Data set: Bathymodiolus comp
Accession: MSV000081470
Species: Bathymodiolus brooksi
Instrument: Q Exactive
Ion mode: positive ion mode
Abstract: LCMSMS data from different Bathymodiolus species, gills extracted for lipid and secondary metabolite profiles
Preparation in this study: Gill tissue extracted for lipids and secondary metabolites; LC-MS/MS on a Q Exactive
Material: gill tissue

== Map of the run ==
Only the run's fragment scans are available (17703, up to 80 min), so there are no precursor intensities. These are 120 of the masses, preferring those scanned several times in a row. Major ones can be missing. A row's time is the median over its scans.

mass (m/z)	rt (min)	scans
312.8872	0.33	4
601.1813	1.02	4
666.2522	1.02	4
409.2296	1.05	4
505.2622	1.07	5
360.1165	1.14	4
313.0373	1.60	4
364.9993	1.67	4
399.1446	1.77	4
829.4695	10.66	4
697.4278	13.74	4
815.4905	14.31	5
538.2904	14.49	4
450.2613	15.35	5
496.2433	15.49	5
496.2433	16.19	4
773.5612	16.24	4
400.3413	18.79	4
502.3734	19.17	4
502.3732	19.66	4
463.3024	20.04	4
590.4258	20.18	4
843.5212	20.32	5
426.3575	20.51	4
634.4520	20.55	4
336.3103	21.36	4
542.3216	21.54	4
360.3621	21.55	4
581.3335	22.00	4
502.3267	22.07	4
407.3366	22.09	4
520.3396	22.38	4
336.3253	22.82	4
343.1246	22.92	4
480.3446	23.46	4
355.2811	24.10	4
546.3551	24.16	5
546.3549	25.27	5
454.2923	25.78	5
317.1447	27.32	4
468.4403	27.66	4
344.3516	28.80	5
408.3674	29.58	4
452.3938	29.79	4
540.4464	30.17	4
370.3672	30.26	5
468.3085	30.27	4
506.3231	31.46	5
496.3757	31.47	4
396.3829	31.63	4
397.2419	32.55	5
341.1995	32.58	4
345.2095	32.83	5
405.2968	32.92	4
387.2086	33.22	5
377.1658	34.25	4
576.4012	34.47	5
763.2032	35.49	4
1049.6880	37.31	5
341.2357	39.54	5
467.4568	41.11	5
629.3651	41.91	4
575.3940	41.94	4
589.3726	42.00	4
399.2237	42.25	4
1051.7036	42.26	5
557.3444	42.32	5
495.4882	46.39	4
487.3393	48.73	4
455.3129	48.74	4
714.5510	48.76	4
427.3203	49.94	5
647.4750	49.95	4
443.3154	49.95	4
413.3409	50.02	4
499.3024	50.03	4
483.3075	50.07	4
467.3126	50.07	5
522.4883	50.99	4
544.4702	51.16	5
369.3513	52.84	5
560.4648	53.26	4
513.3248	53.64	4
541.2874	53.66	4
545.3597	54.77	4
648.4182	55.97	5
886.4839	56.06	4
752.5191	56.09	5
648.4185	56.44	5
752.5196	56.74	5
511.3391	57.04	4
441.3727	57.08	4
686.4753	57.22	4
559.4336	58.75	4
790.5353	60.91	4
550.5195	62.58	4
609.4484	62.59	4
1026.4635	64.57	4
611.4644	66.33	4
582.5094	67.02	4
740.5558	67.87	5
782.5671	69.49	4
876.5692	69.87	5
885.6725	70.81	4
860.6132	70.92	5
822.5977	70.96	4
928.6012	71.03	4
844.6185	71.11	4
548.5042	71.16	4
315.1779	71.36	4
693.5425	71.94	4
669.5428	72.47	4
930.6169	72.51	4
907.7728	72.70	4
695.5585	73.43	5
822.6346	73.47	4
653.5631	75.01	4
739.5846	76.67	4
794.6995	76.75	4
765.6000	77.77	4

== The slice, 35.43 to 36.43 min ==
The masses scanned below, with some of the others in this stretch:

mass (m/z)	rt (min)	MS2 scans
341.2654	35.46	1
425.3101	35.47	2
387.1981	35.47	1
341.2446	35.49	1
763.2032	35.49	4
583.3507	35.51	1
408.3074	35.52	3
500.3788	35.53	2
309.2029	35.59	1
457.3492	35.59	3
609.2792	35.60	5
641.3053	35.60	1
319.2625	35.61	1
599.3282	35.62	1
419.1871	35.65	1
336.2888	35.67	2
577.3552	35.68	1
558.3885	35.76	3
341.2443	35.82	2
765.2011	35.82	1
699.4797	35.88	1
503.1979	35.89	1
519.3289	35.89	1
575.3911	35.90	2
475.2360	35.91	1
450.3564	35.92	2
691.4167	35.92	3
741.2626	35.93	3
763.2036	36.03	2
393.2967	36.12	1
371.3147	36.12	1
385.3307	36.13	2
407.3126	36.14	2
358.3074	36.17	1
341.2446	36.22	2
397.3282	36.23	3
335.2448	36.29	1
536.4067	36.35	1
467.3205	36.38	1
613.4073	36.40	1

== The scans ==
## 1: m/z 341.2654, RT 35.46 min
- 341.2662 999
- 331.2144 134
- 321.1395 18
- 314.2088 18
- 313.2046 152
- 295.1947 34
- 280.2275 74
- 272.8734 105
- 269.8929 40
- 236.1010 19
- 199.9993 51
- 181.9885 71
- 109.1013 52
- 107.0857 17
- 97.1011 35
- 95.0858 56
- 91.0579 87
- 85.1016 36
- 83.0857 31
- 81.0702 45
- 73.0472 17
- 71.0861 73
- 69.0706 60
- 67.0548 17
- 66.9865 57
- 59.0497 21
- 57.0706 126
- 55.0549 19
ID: By mass alone: 109.1013 C8H13+, 107.0857 C8H11+, 97.1011 C7H13+, 95.0858 C7H11+, 85.1016 C6H13+, 83.0857 C6H11+, 81.0702 C6H9+, 71.0861 C5H11+, 69.0706 C5H9+, 67.0548 C5H7+, 59.0497 C3H7O+, 55.0549 C4H7+.

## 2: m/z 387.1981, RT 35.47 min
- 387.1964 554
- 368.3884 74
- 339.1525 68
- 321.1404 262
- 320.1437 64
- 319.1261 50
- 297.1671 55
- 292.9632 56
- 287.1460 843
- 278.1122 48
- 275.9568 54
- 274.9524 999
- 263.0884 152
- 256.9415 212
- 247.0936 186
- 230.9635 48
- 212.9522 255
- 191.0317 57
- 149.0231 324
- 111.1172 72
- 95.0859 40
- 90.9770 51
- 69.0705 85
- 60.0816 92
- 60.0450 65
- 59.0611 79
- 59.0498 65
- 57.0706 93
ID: By mass alone: 111.1172 C8H15+, 69.0705 C5H9+, 60.0450 C2H6NO+, 59.0498 C3H7O+.

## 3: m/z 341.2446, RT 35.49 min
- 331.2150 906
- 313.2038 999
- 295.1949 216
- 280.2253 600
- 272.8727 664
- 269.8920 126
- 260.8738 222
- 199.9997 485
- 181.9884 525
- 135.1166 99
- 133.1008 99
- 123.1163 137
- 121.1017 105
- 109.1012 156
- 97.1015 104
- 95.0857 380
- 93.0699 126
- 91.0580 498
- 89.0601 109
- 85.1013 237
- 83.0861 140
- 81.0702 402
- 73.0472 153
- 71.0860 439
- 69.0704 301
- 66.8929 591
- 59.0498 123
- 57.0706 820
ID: Best ion formula, uncertain: C21H34NaO2+. Another ion of the same compound would help confirm this.

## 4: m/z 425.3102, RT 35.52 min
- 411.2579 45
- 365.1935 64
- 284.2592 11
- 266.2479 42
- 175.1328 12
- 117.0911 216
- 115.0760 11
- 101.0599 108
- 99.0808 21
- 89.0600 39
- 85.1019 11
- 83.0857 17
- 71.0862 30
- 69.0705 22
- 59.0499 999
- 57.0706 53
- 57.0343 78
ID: [M+H]+ of C21H44O8, probably PPG (7), CC(O)COC(C)COC(C)COC(C)COC(C)COC(C)COC(C)CO. Estimated probability 0.72. Class: Organooxygen compounds.
Structure candidates for C21H44O8 [M+H]+, most likely first:
- PPG (7), CC(O)COC(C)COC(C)COC(C)COC(C)COC(C)COC(C)CO, p=72%
- not listed, p=28%
Peaks:
- 57.0343 C3H5O+
- 57.0706 C4H9+
- 59.0499 C3H7O+
- 101.0599 C5H9O2+
- 117.0911 C6H13O2+

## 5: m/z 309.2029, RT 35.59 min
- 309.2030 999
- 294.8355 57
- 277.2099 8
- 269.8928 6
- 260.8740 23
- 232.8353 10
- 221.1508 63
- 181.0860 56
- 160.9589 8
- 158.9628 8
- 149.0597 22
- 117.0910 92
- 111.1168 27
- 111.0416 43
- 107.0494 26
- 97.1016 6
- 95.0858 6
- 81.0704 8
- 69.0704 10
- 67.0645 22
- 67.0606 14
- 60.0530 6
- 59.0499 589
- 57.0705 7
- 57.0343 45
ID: [M+Na]+ of C16H30O4; best candidate, uncertain: 2,2,4-Trimethyl-1,3-pentadienol diisobutyrate, CC(C)C(=O)OCC(C)(C)C(OC(=O)C(C)C)C(C)C. Estimated probability 0.52.
Structure candidates for C16H30O4 [M+Na]+, most likely first:
- 2,2,4-Trimethyl-1,3-pentadienol diisobutyrate, CC(C)C(=O)OCC(C)(C)C(OC(=O)C(C)C)C(C)C, p=52%
- not listed, p=48%
Peaks:
- 57.0343 C3H5O+
- 59.0499 C3H7O+
- 107.0494 C7H7O+
- 111.0416 C4H8NaO2+ (C12H22O2 lost)
- 111.1168 C8H15+ (C8H15NaO4 lost)
- 117.0910 C6H13O2+ (C10H17NaO2 lost)
- 221.1508 C12H22NaO2+ (C4H8O2 lost)
- 309.2030 C16H30NaO4+ precursor

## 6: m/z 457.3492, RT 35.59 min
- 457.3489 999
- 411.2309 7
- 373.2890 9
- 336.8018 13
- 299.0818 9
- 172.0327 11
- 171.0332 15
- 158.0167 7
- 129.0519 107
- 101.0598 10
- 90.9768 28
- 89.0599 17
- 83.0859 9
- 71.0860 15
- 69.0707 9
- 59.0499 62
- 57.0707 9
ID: By mass alone: 101.0598 C5H9O2+, 89.0599 C4H9O2+, 83.0859 C6H11+, 71.0860 C5H11+. Possible markers: 89.0599 (polyethylene glycol unit).

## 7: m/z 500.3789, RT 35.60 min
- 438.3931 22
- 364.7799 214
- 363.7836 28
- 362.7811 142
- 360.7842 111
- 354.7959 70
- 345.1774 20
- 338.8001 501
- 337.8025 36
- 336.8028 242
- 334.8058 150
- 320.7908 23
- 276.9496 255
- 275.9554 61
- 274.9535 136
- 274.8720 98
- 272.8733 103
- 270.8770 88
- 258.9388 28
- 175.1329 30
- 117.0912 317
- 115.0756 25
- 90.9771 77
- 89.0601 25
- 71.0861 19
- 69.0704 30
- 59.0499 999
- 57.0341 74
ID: Best ion formula, uncertain: C24H54NO9+. This scan alone may not settle the call. Much of the strong signal is not assigned to this ion.

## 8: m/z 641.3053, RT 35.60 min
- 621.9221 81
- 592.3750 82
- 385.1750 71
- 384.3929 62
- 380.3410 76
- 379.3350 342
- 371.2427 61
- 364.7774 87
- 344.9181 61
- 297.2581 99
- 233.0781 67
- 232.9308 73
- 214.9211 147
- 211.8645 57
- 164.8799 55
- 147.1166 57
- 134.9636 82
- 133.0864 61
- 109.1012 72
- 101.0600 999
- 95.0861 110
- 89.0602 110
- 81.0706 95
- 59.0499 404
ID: By mass alone: 147.1166 C11H15+, 133.0864 C6H13O3+, 109.1012 C8H13+, 101.0600 C5H9O2+, 95.0861 C7H11+, 89.0602 C4H9O2+, 81.0706 C6H9+.

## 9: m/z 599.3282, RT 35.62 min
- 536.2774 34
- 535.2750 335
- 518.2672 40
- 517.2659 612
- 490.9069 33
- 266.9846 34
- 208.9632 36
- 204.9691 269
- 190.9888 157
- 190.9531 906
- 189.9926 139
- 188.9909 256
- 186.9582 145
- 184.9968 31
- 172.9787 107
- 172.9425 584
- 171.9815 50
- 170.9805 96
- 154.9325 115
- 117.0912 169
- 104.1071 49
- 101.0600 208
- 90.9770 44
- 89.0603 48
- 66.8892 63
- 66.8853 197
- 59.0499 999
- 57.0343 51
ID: By mass alone: 117.0912 C6H13O2+, 101.0600 C5H9O2+.

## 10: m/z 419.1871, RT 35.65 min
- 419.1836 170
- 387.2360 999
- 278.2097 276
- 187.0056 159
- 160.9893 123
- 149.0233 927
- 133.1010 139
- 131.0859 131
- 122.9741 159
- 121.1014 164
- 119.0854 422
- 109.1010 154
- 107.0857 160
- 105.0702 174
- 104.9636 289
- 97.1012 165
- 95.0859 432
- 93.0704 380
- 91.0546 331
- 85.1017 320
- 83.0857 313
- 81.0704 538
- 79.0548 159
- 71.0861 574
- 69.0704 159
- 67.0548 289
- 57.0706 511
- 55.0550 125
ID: By mass alone: 149.0233 C8H5O3+, 133.1010 C10H13+, 131.0859 C10H11+, 121.1014 C9H13+, 119.0854 C9H11+, 109.1010 C8H13+, 107.0857 C8H11+, 105.0702 C8H9+, 97.1012 C7H13+, 95.0859 C7H11+, 93.0704 C7H9+, 91.0546 C7H7+, 85.1017 C6H13+, 83.0857 C6H11+, 81.0704 C6H9+, 79.0548 C6H7+, 71.0861 C5H11+, 69.0704 C5H9+, 67.0548 C5H7+, 57.0706 C4H9+. Possible markers: 149.0233 (phthalate), 91.0546 (benzyl or tropylium).

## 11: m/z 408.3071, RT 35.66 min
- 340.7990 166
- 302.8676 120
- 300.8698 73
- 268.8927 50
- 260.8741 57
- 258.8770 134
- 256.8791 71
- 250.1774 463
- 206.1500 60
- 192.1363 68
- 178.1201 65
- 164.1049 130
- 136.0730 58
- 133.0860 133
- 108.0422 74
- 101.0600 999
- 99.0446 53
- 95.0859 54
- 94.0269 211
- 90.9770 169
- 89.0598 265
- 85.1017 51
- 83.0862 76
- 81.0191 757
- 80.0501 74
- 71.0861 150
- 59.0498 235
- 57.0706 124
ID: By mass alone: 133.0860 C6H13O3+, 101.0600 C5H9O2+, 99.0446 C5H7O2+, 95.0859 C7H11+, 89.0598 C4H9O2+, 85.1017 C6H13+, 83.0862 C6H11+, 80.0501 C5H6N+, 71.0861 C5H11+, 59.0498 C3H7O+. Possible markers: 89.0598 (polyethylene glycol unit).

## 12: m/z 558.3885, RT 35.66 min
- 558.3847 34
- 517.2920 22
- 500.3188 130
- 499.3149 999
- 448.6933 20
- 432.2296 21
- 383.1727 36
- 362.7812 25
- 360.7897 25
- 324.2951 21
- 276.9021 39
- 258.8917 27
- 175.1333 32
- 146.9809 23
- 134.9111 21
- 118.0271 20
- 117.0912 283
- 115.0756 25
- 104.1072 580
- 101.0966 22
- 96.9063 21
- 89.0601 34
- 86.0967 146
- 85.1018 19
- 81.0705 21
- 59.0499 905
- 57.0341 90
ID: The ion is C28H58NNaO6P+. Estimated probability 0.98. Class: Glycerophospholipids.
Peaks:
- 57.0341 C3H5O+
- 59.0499 C3H7O+
- 86.0967 C5H12N+
- 104.1072 C5H14NO+
- 117.0912 C6H13O2+
- 558.3847 C28H58NNaO6P+ precursor

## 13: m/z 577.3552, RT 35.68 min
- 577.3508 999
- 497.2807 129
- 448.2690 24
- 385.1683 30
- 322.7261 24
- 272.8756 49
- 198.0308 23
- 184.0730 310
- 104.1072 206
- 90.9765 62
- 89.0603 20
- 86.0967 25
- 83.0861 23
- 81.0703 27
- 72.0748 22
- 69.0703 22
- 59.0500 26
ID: By mass alone: 104.1072 C5H14NO+, 89.0603 C4H9O2+, 86.0967 C5H12N+, 83.0861 C6H11+, 81.0703 C6H9+, 69.0703 C5H9+. Possible markers: 104.1072 (choline).

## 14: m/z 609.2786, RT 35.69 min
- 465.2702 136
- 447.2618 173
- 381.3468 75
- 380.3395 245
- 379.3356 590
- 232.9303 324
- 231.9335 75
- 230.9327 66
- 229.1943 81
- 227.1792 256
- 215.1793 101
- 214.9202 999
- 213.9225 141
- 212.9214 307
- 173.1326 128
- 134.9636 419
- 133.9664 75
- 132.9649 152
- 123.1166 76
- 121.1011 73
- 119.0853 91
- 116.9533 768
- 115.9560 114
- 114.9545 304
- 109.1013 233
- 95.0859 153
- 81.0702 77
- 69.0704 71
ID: By mass alone: 173.1326 C13H17+, 123.1166 C9H15+, 121.1011 C9H13+, 119.0853 C9H11+, 109.1013 C8H13+, 95.0859 C7H11+, 81.0702 C6H9+, 69.0704 C5H9+.

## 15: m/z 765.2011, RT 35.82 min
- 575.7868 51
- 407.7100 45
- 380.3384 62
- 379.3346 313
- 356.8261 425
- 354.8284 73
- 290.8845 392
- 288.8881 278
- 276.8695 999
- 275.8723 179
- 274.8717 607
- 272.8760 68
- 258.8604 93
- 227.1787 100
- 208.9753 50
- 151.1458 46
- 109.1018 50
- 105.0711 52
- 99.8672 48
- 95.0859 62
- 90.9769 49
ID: By mass alone: 109.1018 C8H13+, 95.0859 C7H11+.

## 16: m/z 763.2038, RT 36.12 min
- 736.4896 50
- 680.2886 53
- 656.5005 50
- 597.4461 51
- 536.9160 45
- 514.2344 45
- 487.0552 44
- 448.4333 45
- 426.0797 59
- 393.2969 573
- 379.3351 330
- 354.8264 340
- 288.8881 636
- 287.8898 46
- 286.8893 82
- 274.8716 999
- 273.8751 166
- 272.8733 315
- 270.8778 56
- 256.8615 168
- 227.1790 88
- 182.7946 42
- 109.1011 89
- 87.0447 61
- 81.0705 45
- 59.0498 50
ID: By mass alone: 109.1011 C8H13+, 87.0447 C4H7O2+, 59.0498 C3H7O+.

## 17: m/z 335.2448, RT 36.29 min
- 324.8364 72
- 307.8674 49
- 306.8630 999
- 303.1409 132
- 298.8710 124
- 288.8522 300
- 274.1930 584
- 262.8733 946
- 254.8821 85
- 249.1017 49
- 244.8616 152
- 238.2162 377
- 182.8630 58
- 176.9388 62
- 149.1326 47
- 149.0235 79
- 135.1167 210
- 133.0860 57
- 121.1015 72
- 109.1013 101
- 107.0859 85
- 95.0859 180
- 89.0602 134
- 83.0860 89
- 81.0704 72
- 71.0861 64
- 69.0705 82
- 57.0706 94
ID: By mass alone: 135.1167 C10H15+, 133.0860 C6H13O3+, 121.1015 C9H13+, 109.1013 C8H13+, 107.0859 C8H11+, 95.0859 C7H11+, 89.0602 C4H9O2+, 83.0860 C6H11+, 81.0704 C6H9+, 71.0861 C5H11+, 69.0705 C5H9+, 57.0706 C4H9+.

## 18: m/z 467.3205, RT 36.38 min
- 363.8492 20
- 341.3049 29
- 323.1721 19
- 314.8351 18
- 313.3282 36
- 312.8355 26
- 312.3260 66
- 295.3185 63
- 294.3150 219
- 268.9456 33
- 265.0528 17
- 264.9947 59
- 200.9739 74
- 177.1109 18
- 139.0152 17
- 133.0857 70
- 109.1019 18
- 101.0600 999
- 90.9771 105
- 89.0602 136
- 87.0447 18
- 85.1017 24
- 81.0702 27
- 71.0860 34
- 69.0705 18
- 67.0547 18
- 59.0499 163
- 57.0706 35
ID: C23H47O9+; most likely C23H46O9 as [M+H]+. No structure assigned. Estimated probability 0.81.
Structure candidates for C23H46O9 [M+H]+, most likely first:
- CC(=O)OC(C)COC(C)COC(C)COC(C)COC(C)COC(C)COC(C)CO (in silico), p=7%
- CC(=O)OCC(C)OCC(C)OCC(C)OCC(C)OCC(C)OCC(C)OCC(C)O (in silico), p=3%
- not listed, p=90%
Peaks:
- 59.0499 C3H7O+
- 89.0602 C4H9O2+
- 101.0600 C5H9O2+
- 133.0857 C6H13O3+

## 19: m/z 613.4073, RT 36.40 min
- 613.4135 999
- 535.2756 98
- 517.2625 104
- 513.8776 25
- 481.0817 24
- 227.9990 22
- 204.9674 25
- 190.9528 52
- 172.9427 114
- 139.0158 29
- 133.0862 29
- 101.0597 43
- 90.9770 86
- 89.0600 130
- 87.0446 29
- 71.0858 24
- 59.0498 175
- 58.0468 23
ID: By mass alone: 133.0862 C6H13O3+, 101.0597 C5H9O2+, 89.0600 C4H9O2+, 87.0446 C4H7O2+, 71.0858 C5H11+, 59.0498 C3H7O+. Possible markers: 133.0862 (polyethylene glycol unit), 89.0600 (polyethylene glycol unit).

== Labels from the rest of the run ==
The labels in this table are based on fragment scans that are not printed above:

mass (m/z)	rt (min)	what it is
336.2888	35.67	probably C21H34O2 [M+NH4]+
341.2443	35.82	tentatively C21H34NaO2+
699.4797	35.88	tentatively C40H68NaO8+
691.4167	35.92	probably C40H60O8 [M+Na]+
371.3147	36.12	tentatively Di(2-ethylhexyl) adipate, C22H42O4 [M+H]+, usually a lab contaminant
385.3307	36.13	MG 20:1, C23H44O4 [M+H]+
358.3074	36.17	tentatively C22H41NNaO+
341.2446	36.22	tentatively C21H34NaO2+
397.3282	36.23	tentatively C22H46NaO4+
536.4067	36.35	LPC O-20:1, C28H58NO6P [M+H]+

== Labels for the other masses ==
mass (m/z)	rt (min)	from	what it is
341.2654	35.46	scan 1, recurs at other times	not assigned (perhaps background, or a peak's tail)
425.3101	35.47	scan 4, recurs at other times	likely PPG (7), C21H44O8 [M+H]+, usually a lab contaminant (perhaps background, or a peak's tail)
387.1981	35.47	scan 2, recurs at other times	not assigned (perhaps background, or a peak's tail)
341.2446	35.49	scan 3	tentatively C21H34NaO2+
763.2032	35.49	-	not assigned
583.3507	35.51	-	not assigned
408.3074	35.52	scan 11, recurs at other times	not assigned (perhaps background, or a peak's tail)
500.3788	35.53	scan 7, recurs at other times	tentatively C24H54NO9+ (the spectrum may be mixed) (perhaps background, or a peak's tail)
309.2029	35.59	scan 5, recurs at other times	tentatively 2,2,4-Trimethyl-1,3-pentadienol diisobutyrate, C16H30O4 [M+Na]+, usually a lab contaminant (perhaps background, or a peak's tail)
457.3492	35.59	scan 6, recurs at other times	not assigned (perhaps background, or a peak's tail)
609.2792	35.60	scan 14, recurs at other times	not assigned (perhaps background, or a peak's tail)
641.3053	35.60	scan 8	not assigned
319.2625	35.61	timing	probably [M+H]+ of the molecule that gives 336.2888 (C21H34O2)
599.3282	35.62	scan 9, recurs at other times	not assigned (perhaps background, or a peak's tail)
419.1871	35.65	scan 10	not assigned
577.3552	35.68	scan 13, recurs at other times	not assigned (perhaps background, or a peak's tail)
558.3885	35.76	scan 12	C28H58NNaO6P+
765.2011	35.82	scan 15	not assigned
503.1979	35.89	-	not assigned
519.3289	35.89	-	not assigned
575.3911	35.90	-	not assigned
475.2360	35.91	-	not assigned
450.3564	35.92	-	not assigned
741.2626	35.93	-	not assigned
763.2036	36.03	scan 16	not assigned
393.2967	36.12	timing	probably [M+Na]+ of the molecule that gives 371.3147 (tentatively Di(2-ethylhexyl) adipate), usually a lab contaminant
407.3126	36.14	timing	probably [M+Na]+ of the molecule that gives 385.3307 (MG 20:1)
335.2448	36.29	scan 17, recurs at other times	not assigned (perhaps background, or a peak's tail)
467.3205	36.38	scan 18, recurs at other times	probably C23H46O9 [M+H]+ (perhaps background, or a peak's tail)
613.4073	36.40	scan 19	not assigned

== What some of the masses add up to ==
- At 35.67 min, 2 masses probably come from one molecule, C21H34O2: 336.2888 [M+NH4]+ and 319.2625 [M+H]+.
- At 36.12 min, 2 masses probably come from one molecule, tentatively Di(2-ethylhexyl) adipate (C22H42O4), usually a lab contaminant: 371.3147 [M+H]+ and 393.2967 [M+Na]+.
- At 36.13 min, 2 masses probably come from one molecule, MG 20:1 (C23H44O4): 385.3307 [M+H]+ and 407.3126 [M+Na]+.